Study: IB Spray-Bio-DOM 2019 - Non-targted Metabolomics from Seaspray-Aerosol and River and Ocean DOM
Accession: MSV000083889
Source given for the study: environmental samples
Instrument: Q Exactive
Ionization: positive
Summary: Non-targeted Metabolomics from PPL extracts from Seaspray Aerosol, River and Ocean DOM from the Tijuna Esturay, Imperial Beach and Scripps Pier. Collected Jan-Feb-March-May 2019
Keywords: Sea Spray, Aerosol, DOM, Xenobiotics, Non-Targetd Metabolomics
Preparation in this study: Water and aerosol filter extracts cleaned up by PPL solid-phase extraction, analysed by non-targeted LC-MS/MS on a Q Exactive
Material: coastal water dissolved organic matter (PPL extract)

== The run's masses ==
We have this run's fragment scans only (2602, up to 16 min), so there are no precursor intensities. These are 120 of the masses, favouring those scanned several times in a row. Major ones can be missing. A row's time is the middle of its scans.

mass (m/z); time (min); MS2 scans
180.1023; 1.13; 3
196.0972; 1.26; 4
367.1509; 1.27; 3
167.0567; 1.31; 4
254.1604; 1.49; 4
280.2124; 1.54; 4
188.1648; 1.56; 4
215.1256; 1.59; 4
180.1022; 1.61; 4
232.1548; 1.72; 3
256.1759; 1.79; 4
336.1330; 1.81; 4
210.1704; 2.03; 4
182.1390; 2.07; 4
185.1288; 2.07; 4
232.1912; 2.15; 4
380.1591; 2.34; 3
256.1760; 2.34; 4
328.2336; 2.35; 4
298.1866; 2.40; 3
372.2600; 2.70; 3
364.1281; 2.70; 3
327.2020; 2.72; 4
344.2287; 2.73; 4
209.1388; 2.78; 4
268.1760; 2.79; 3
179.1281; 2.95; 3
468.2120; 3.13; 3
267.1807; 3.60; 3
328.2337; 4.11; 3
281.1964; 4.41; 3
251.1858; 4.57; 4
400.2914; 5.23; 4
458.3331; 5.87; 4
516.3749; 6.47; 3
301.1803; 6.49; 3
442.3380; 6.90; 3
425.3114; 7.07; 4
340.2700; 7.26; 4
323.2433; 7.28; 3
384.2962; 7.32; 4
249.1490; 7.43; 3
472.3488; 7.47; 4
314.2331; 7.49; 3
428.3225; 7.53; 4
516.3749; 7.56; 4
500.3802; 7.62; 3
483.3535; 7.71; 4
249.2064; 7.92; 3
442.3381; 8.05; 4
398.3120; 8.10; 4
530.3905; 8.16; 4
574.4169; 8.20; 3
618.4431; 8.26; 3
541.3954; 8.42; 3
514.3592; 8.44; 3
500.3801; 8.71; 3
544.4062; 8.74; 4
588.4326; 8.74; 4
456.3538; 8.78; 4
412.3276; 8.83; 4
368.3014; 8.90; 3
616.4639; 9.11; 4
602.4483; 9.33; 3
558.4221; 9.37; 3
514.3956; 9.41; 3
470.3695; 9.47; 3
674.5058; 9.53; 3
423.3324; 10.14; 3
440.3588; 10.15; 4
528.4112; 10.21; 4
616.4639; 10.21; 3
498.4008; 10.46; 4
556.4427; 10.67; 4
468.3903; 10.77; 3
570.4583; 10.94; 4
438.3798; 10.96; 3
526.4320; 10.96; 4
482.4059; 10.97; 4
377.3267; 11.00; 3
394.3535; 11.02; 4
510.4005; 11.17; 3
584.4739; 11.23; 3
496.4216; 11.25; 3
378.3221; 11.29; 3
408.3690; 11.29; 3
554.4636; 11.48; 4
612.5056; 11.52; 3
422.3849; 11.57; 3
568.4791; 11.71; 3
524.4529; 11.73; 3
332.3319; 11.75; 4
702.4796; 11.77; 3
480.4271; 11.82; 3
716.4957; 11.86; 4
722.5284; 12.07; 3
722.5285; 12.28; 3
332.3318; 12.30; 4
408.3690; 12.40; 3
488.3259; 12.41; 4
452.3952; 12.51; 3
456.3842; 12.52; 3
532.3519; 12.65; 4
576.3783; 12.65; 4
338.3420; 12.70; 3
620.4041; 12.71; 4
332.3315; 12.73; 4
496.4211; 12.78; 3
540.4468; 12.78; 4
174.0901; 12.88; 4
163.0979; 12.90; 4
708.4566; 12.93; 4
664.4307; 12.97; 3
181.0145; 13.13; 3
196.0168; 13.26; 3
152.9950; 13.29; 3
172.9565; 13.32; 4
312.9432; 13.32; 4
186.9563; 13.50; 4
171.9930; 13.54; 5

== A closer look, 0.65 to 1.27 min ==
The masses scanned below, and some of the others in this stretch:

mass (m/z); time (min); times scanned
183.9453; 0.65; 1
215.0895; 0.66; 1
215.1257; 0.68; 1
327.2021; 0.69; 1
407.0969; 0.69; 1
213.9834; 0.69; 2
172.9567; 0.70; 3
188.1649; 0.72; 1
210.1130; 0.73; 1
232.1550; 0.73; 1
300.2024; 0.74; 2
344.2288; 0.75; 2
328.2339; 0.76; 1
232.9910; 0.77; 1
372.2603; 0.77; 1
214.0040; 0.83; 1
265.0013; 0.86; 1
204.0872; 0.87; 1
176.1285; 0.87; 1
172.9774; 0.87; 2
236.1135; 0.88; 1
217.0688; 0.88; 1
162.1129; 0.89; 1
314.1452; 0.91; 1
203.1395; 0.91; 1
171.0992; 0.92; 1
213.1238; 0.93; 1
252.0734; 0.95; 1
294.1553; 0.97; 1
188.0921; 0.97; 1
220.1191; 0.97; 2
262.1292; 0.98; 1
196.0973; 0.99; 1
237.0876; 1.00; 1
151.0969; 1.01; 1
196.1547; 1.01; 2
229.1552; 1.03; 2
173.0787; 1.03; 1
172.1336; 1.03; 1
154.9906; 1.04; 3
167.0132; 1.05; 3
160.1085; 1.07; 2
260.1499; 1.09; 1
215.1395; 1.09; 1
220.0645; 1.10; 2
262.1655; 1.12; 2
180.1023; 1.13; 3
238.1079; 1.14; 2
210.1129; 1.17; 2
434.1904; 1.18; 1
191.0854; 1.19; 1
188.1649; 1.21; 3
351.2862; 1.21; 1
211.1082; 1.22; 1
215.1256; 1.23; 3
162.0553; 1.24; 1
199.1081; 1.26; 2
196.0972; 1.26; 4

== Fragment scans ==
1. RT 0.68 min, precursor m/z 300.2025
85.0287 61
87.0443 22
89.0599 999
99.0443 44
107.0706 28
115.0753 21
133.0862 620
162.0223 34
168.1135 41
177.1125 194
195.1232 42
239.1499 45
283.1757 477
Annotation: [M+NH4]+ of C12H26O7: Hexaethylene glycol, OCCOCCOCCOCCOCCOCCO, or an isomer much like it. Estimated probability 0.94. Class: Organooxygen compounds.
Annotated peaks:
- 283.1757 C12H27O7+
- 239.1499 C10H23O6+
- 195.1232 C8H19O5+
- 99.0443 C5H7O2+
- 89.0599 C4H9O2+
- 85.0287 C4H5O2+
Candidates for C12H26O7 [M+NH4]+, with the chance of each:
- 0.47 Hexaethylene glycol, OCCOCCOCCOCCOCCOCCO
- 0.53 something else

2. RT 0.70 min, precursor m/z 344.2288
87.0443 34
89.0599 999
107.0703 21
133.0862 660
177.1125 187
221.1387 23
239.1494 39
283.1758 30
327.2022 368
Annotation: [M+NH4]+ of C14H30O8: heptaethylene glycol, OCCOCCOCCOCCOCCOCCOCCO, or an isomer much like it. Estimated probability 0.98. Class: Organooxygen compounds.
Annotated peaks:
- 327.2022 C14H31O8+
- 177.1125 C8H17O4+
- 89.0599 C4H9O2+
Candidates for C14H30O8 [M+NH4]+, with the chance of each:
- 0.48 heptaethylene glycol, OCCOCCOCCOCCOCCOCCOCCO
- 0.52 something else

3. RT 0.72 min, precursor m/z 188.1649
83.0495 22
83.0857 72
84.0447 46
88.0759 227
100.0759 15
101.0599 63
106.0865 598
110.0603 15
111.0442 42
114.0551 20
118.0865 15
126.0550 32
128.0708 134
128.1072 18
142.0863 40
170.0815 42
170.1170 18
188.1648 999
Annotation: Tentatively Cyclohexyldiethanolamine, OCCN(CCO)C1CCCCC1 (C10H21NO2, [M+H]+). Estimated probability 0.67. Class: Organonitrogen compounds.
Annotated peaks:
- 188.1648 precursor
- 106.0865 C4H12NO2+
- 101.0599 C5H9O2+
- 88.0759 C4H10NO+
- 84.0447 C4H6NO+
- 83.0857 C6H11+
Candidates for C10H21NO2 [M+H]+, with the chance of each:
- 0.67 Cyclohexyldiethanolamine, OCCN(CCO)C1CCCCC1
- 0.33 something else

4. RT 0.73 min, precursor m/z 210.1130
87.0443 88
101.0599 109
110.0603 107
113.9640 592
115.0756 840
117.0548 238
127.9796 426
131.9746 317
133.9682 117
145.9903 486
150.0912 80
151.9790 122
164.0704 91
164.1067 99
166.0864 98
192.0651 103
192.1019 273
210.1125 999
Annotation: Likely formula C11H15NO3 ([M+H]+, ion C11H16NO3+).

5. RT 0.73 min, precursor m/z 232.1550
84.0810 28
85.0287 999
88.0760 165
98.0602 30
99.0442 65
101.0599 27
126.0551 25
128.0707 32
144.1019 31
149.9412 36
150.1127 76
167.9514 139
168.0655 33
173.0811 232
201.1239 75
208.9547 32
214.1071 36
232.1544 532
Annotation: acylcarnitine; CAR 4:0; C11H21NO4; [M+H]+.
Annotated peaks:
- 232.1544 precursor
- 173.0811 C8H13O4+
- 150.1127 C6H16NO3+
- 99.0442 C5H7O2+
- 88.0760 C4H10NO+
- 85.0287 C4H5O2+

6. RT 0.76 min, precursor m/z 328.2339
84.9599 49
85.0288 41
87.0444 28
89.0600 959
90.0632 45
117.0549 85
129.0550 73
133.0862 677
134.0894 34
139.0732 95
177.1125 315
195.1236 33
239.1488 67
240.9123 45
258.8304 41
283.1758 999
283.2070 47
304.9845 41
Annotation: Tentatively CCOCCOCCOCCOCCOCCOCCO (C14H30O7, [M+NH4]+). Estimated probability 0.61. Class: Organooxygen compounds.
Annotated peaks:
- 283.1758 C12H27O7+
- 239.1488 C10H23O6+
- 177.1125 C8H17O4+
- 129.0550 C6H9O3+
- 117.0549 C5H9O3+
- 89.0600 C4H9O2+
- 85.0288 C4H5O2+
Candidates for C14H30O7 [M+NH4]+, with the chance of each:
- 0.61 CCOCCOCCOCCOCCOCCOCCO
- 0.39 something else

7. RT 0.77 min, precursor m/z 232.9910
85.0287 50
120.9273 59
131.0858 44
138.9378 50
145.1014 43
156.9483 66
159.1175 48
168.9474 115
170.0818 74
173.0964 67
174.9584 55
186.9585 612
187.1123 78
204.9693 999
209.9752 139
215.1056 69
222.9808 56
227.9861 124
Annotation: Reads as inorganic or metal-containing ion. Estimated probability 0.80.

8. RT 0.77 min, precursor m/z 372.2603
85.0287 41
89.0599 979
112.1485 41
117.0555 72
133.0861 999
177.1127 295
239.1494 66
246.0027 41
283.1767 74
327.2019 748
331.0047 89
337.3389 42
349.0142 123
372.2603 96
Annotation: Likely formula C16H34O8 ([M+NH4]+, ion C16H38NO8+). Estimated probability 0.94. Class: Organooxygen compounds.
Annotated peaks:
- 372.2603 precursor
- 327.2019 C14H31O8+
- 239.1494 C10H23O6+
- 177.1127 C8H17O4+
- 117.0555 C5H9O3+
- 89.0599 C4H9O2+
- 85.0287 C4H5O2+
Candidates for C16H34O8 [M+NH4]+, with the chance of each:
- 0.20 CCOCCOCCOCCOCCOCCOCCOCCO
- 0.80 something else

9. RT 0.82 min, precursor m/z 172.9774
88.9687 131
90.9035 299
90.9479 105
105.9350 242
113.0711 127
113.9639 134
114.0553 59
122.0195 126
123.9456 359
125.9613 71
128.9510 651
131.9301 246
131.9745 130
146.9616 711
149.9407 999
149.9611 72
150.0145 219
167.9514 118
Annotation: Reads as inorganic or metal-containing ion. Estimated probability 0.80.

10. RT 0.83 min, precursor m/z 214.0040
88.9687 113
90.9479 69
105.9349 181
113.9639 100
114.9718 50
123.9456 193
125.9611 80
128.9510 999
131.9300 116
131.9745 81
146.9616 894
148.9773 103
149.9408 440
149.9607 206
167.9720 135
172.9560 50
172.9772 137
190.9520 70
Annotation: Reads as inorganic or metal-containing ion. Estimated probability 0.80.

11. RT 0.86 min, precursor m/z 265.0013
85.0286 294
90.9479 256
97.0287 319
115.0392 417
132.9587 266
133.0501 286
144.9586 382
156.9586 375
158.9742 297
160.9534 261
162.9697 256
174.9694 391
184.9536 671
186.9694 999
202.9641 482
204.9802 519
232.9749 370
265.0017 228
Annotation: Reads as inorganic or metal-containing ion. Estimated probability 0.80.

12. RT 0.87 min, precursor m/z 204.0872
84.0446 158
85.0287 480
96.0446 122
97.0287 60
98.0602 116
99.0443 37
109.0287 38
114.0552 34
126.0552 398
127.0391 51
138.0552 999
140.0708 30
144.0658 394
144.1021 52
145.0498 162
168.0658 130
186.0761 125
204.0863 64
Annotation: The ion is C8H14NO5+. Possibly formed in the source. Estimated probability 1.00.
Annotated peaks:
- 204.0863 precursor
- 186.0761 C8H12NO4+
- 168.0658 C8H10NO3+
- 145.0498 C6H9O4+
- 144.0658 C6H10NO3+
- 138.0552 C7H8NO2+
- 127.0391 C6H7O3+
- 126.0552 C6H8NO2+
- 98.0602 C5H8NO+
- 97.0287 C5H5O2+
- 96.0446 C5H6NO+
- 85.0287 C4H5O2+
- 84.0446 C4H6NO+

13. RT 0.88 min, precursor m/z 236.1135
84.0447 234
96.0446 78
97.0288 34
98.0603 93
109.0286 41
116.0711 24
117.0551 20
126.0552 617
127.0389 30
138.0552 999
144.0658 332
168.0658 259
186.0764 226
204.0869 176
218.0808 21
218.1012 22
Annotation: Likely Methyl 2-acetamido-2-deoxy-glucopyranoside, COC1OC(CO)C(O)C(O)C1NC(C)=O or a close isomer (C9H17NO6, [M+H]+). Estimated probability 0.78. Class: Organooxygen compounds.
Annotated peaks:
- 204.0869 C8H14NO5+
- 186.0764 C8H12NO4+
- 168.0658 C8H10NO3+
- 144.0658 C6H10NO3+
- 138.0552 C7H8NO2+
- 126.0552 C6H8NO2+
- 109.0286 C6H5O2+
- 98.0603 C5H8NO+
- 96.0446 C5H6NO+
- 84.0447 C4H6NO+

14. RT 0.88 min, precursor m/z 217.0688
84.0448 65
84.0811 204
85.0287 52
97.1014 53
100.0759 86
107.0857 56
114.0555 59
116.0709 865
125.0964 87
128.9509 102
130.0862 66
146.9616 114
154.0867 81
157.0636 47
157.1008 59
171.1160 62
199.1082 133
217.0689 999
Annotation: Low-mass fragments fit 114.0555 C5H8NO2+, 84.0448 C4H6NO+. No confident formula. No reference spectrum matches.

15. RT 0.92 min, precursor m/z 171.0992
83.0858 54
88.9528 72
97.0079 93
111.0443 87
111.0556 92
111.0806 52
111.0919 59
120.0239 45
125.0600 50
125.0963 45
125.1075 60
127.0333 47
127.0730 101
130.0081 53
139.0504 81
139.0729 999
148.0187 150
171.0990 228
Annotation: [M+H]+ of C5H10N6O; a weak lead is 2-N-(methoxymethyl)-1,3,5-triazine-2,4,6-triamine, COCNc1nc(N)nc(N)n1 or something close to it. Estimated probability 0.51.
Candidates for C5H10N6O [M+H]+, with the chance of each:
- 0.37 2-N-(methoxymethyl)-1,3,5-triazine-2,4,6-triamine, COCNc1nc(N)nc(N)n1
- 0.63 something else

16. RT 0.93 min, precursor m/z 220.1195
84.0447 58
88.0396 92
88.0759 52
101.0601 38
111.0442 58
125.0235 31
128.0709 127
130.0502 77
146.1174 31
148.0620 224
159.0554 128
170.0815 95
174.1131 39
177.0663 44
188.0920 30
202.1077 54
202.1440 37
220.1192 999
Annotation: The ion is C9H18NO5+. Estimated probability 0.91.
Annotated peaks:
- 220.1192 precursor
- 202.1077 C9H16NO4+
- 188.0920 C8H14NO4+
- 174.1131 C8H16NO3+
- 170.0815 C8H12NO3+
- 146.1174 C7H16NO2+
- 130.0502 C5H8NO3+
- 128.0709 C6H10NO2+
- 125.0235 C6H5O3+
- 111.0442 C6H7O2+
- 101.0601 C5H9O2+
- 88.0759 C4H10NO+
- 88.0396 C3H6NO2+
- 84.0447 C4H6NO+

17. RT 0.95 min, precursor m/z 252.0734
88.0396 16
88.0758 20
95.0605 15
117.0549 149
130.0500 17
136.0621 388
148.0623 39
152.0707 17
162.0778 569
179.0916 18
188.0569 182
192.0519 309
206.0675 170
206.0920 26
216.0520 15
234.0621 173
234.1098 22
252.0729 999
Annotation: Tentatively 2-(9H-purin-6-ylamino)butanedioic acid, O=C(O)CC(Nc1ncnc2[nH]cnc12)C(=O)O (C9H9N5O4, [M+H]+). Estimated probability 0.69. Class: Carboxylic acids and derivatives.
Annotated peaks:
- 252.0729 precursor
- 234.0621 C9H8N5O3+
- 206.0675 C8H8N5O2+
- 192.0519 C7H6N5O2+
- 188.0569 C8H6N5O+
- 162.0778 C7H8N5+
- 148.0623 C6H6N5+
- 136.0621 C5H6N5+
Candidates for C9H9N5O4 [M+H]+, with the chance of each:
- 0.69 2-(9H-purin-6-ylamino)butanedioic acid, O=C(O)CC(Nc1ncnc2[nH]cnc12)C(=O)O
- 0.31 something else

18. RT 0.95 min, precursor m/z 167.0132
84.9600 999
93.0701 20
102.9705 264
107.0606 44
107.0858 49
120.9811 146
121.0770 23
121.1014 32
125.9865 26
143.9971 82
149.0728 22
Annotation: Reads as inorganic or metal-containing ion. Estimated probability 0.80.

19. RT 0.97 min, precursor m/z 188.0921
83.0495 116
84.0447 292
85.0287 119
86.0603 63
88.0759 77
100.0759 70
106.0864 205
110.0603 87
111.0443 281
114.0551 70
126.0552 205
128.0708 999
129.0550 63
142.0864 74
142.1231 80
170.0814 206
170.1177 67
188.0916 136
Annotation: The ion is C8H14NO4+. Estimated probability 1.00. Class: Organooxygen compounds.
Annotated peaks:
- 188.0916 precursor
- 170.0814 C8H12NO3+
- 142.0864 C7H12NO2+
- 129.0550 C6H9O3+
- 128.0708 C6H10NO2+
- 126.0552 C6H8NO2+
- 114.0551 C5H8NO2+
- 111.0443 C6H7O2+
- 110.0603 C6H8NO+
- 106.0864 C4H12NO2+
- 100.0759 C5H10NO+
- 88.0759 C4H10NO+
- 86.0603 C4H8NO+
- 85.0287 C4H5O2+
- 84.0447 C4H6NO+
- 83.0495 C5H7O+

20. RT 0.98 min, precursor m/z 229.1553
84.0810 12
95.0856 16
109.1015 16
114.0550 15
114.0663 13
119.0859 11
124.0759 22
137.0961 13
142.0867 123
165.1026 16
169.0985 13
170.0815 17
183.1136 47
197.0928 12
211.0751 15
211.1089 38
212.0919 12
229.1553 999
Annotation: Ion formula probably C11H21N2O3+. Estimated probability 0.66.
Annotated peaks:
- 229.1553 precursor
- 183.1136 C9H15N2O2+
- 170.0815 C8H12NO3+
- 165.1026 C9H13N2O+
- 142.0867 C7H12NO2+
- 137.0961 C9H13O+
- 124.0759 C7H10NO+
- 119.0859 C9H11+
- 114.0550 C5H8NO2+
- 109.1015 C8H13+
- 95.0856 C7H11+
- 84.0810 C5H10N+

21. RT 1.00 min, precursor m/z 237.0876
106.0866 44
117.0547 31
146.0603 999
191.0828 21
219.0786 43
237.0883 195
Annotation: The ion is C11H13N2O4+. A better scan would help confirm this. Estimated probability 0.97.
Annotated peaks:
- 237.0883 precursor
- 146.0603 C9H8NO+
Candidates for C11H12N2O4 [M+H]+, with the chance of each:
- 0.31 3-(3-hydroxy-2-oxo-2,3-dihydro-1H-indol-3-yl)-alanine, NC(CC1(O)C(=O)Nc2ccccc21)C(=O)O
- 0.05 O=C(O)C(Cc1c[nH]c2ccc(O)cc12)NO
- 0.04 Formylkynurenine, NC(CC(=O)c1ccccc1NC=O)C(=O)O
- 0.60 something else

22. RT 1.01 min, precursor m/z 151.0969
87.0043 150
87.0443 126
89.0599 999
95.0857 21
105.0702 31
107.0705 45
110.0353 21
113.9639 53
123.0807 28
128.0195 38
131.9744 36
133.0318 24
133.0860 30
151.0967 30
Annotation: Likely Triethylene glycol, OCCOCCOCCO (C6H14O4, [M+H]+). Estimated probability 0.77. Class: Organooxygen compounds.
Annotated peaks:
- 151.0967 precursor
- 107.0705 C4H11O3+
- 89.0599 C4H9O2+ (piece *CCOCCO)
- 87.0443 C4H7O2+
Candidates for C6H14O4 [M+H]+, with the chance of each:
- 0.77 Triethylene glycol, OCCOCCOCCO
- 0.23 something else

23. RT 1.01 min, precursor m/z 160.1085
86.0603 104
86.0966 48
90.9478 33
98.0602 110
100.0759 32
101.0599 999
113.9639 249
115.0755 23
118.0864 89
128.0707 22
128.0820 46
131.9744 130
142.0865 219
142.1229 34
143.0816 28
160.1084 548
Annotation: Likely formula C6H13N3O2 ([M+H]+, ion C6H14N3O2+). Estimated probability 0.97. Class: Carboxylic acids and derivatives.
Annotated peaks:
- 160.1084 precursor
- 128.0820 C5H10N3O+
- 118.0864 C5H12NO2+
- 101.0599 C5H9O2+
- 98.0602 C5H8NO+
- 86.0966 C5H12N+
- 86.0603 C4H8NO+
Candidates for C6H13N3O2 [M+H]+, with the chance of each:
- 0.37 Guanidinobutyric acid methyl ester, COC(=O)CCCNC(=N)N
- 0.07 delta-guanidinovaleric acid, N=C(N)NCCCCC(=O)O
- 0.56 something else

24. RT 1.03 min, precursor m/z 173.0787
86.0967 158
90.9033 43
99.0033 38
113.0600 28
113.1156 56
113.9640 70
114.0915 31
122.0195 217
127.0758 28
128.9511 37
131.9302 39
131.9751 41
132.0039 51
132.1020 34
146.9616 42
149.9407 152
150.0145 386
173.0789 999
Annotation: Comes out with scan 22, and the two masses fit one molecule, C6H14O4, as [M+H]+ there and [M+Na]+ here. Going by this scan only: No confident formula. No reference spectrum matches.

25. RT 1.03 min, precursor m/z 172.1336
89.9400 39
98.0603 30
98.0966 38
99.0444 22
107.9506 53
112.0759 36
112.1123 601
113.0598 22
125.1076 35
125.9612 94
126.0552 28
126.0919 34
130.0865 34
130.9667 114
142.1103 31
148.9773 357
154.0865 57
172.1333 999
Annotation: Likely formula C9H17NO2 ([M+H]+, ion C9H18NO2+). Estimated probability 0.85.
Annotated peaks:
- 172.1333 precursor
- 130.0865 C6H12NO2+
- 126.0919 C7H12NO+
- 112.1123 C7H14N+
- 112.0759 C6H10NO+
- 98.0966 C6H12N+
- 98.0603 C5H8NO+

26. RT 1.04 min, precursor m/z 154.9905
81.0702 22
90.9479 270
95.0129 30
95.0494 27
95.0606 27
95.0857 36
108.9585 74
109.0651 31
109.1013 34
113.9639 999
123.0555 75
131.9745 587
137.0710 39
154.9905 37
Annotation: Reads as iron adduct ion (FeC4H7N2O+). Estimated probability 0.92.

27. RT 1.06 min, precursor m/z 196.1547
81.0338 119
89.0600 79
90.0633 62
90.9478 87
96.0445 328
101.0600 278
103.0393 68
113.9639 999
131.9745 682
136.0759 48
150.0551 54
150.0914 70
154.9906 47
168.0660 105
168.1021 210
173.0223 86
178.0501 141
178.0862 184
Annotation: The ion is C8H22NO4+. Another ion of the same compound would help confirm this. Much of the strong signal is not assigned to this ion.

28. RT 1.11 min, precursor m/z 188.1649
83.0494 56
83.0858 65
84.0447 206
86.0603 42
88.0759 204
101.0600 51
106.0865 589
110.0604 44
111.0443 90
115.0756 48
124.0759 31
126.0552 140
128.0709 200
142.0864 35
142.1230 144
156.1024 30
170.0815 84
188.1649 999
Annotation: Likely formula C10H21NO2 ([M+H]+, ion C10H22NO2+). Estimated probability 0.97.
Annotated peaks:
- 188.1649 precursor
- 142.1230 C8H16NO+
- 115.0756 C6H11O2+
- 106.0865 C4H12NO2+
- 101.0600 C5H9O2+
- 88.0759 C4H10NO+
- 86.0603 C4H8NO+
- 84.0447 C4H6NO+
- 83.0858 C6H11+
- 83.0494 C5H7O+
Candidates for C10H21NO2 [M+H]+, with the chance of each:
- 0.13 Cyclohexyldiethanolamine, OCCN(CCO)C1CCCCC1
- 0.87 something else

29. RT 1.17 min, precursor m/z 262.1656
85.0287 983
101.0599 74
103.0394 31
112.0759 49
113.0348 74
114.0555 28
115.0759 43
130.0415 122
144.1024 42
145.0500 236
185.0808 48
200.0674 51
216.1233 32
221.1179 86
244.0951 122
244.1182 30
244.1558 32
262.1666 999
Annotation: Fragments are those of a acylcarnitine. Mass fits CAR 5:0;O, C12H23NO5, as [M+H]+.
Annotated peaks:
- 262.1666 precursor
- 185.0808 C9H13O4+
- 145.0500 C6H9O4+
- 144.1024 C7H14NO2+
- 130.0415 C9H6O+•
- 115.0759 C6H11O2+
- 112.0759 C6H10NO+
- 101.0599 C5H9O2+
- 85.0287 C4H5O2+

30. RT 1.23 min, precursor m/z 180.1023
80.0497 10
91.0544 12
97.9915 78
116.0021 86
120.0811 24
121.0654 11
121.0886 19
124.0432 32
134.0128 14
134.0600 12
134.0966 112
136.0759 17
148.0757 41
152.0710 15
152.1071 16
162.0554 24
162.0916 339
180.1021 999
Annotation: Likely formula C10H13NO2 ([M+H]+, ion C10H14NO2+). Estimated probability 0.94.
Annotated peaks:
- 180.1021 precursor
- 162.0916 C10H12NO+
- 152.1071 C9H14NO+
- 152.0710 C8H10NO2+
- 148.0757 C9H10NO+
- 136.0759 C8H10NO+
- 134.0966 C9H12N+
- 120.0811 C8H10N+
Candidates for C10H13NO2 [M+H]+, with the chance of each:
- 0.20 fusaric acid, CCCCc1ccc(C(=O)O)nc1
- 0.04 3-(5-ethyl-2-pyridinyl)propanoic acid, CCc1ccc(CCC(=O)O)nc1
- 0.76 something else

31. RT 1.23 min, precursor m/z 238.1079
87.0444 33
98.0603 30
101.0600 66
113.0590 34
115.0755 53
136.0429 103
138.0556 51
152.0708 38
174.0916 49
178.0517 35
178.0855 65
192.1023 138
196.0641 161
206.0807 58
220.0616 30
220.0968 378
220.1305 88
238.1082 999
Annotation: The ion is C12H16NO4+. Estimated probability 0.99.
Annotated peaks:
- 238.1082 precursor
- 220.0968 C12H14NO3+
- 206.0807 C11H12NO3+
- 192.1023 C11H14NO2+
- 174.0916 C11H12NO+
- 152.0708 C8H10NO2+
- 138.0556 C7H8NO2+
- 115.0755 C6H11O2+
- 113.0590 C6H9O2+
- 101.0600 C5H9O2+
- 98.0603 C5H8NO+
- 87.0444 C4H7O2+

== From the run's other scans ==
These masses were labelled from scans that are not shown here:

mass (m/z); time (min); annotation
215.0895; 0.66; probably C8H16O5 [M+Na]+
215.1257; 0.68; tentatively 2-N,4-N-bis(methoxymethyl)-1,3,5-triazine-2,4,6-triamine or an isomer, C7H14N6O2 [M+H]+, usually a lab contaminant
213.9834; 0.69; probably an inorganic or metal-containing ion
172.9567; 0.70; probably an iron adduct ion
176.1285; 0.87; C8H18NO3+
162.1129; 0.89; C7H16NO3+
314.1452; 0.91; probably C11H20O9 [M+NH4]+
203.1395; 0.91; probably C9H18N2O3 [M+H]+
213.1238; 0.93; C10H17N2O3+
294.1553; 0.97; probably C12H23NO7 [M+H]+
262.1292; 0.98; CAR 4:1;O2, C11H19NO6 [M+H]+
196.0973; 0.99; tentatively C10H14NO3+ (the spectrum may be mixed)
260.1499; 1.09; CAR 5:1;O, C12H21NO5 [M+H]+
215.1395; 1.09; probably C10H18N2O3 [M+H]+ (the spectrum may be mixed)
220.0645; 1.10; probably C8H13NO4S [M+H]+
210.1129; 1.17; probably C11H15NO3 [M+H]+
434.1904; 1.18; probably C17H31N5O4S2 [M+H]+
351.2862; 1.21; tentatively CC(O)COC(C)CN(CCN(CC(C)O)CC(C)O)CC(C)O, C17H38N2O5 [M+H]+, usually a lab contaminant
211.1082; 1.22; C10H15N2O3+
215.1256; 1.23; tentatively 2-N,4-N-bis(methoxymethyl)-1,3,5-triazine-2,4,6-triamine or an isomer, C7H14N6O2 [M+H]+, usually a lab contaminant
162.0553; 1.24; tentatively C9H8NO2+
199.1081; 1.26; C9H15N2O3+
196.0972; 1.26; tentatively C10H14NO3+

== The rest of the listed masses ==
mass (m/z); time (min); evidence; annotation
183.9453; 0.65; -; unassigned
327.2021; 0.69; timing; probably [M+H]+ of the molecule that gives 344.2288 (heptaethylene glycol or an isomer), usually a lab contaminant
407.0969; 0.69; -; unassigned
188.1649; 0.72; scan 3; tentatively Cyclohexyldiethanolamine, C10H21NO2 [M+H]+, usually a lab contaminant
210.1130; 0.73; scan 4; probably C11H15NO3 [M+H]+
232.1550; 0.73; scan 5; CAR 4:0, C11H21NO4 [M+H]+
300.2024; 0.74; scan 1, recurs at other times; Hexaethylene glycol or an isomer, C12H26O7 [M+NH4]+, usually a lab contaminant (perhaps background, or a peak's tail)
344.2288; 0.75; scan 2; heptaethylene glycol or an isomer, C14H30O8 [M+NH4]+, usually a lab contaminant
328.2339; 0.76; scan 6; tentatively CCOCCOCCOCCOCCOCCOCCO, C14H30O7 [M+NH4]+, usually a lab contaminant
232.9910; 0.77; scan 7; probably an inorganic or metal-containing ion
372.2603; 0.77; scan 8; probably C16H34O8 [M+NH4]+
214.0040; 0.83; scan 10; probably an inorganic or metal-containing ion
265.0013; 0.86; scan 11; probably an inorganic or metal-containing ion
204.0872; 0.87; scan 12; C8H14NO5+
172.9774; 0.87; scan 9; probably an inorganic or metal-containing ion
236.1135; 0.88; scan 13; likely Methyl 2-acetamido-2-deoxy-glucopyranoside or an isomer, C9H17NO6 [M+H]+
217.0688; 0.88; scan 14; unassigned
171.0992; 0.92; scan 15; tentatively 2-N-(methoxymethyl)-1,3,5-triazine-2,4,6-triamine or an isomer, C5H10N6O [M+H]+
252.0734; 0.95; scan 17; tentatively 2-(9H-purin-6-ylamino)butanedioic acid, C9H9N5O4 [M+H]+
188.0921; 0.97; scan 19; C8H14NO4+
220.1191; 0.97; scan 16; C9H18NO5+
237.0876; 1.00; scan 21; probably C11H13N2O4+
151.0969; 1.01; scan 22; likely Triethylene glycol, C6H14O4 [M+H]+, usually a lab contaminant
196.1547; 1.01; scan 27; probably C8H22NO4+ (the spectrum may be mixed)
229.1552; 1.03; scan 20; tentatively C11H21N2O3+
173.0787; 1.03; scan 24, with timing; probably [M+Na]+ of the molecule that gives 151.0969 (likely Triethylene glycol), usually a lab contaminant
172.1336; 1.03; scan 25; probably C9H17NO2 [M+H]+
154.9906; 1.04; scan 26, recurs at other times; probably an iron adduct ion (perhaps background, or a peak's tail)
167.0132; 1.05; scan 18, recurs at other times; probably an inorganic or metal-containing ion (perhaps background, or a peak's tail)
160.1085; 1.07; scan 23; probably C6H13N3O2 [M+H]+
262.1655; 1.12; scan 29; CAR 5:0;O, C12H23NO5 [M+H]+
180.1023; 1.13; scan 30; probably C10H13NO2 [M+H]+
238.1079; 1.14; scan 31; C12H16NO4+
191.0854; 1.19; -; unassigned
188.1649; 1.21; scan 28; probably C10H21NO2 [M+H]+

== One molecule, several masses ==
- At 0.75 min, 2 masses probably come from one molecule, heptaethylene glycol or an isomer (C14H30O8), usually a lab contaminant: 344.2288 [M+NH4]+ and 327.2021 [M+H]+.
- At 1.01 min, 2 masses probably come from one molecule, likely Triethylene glycol (C6H14O4), usually a lab contaminant: 151.0969 [M+H]+ and 173.0787 [M+Na]+.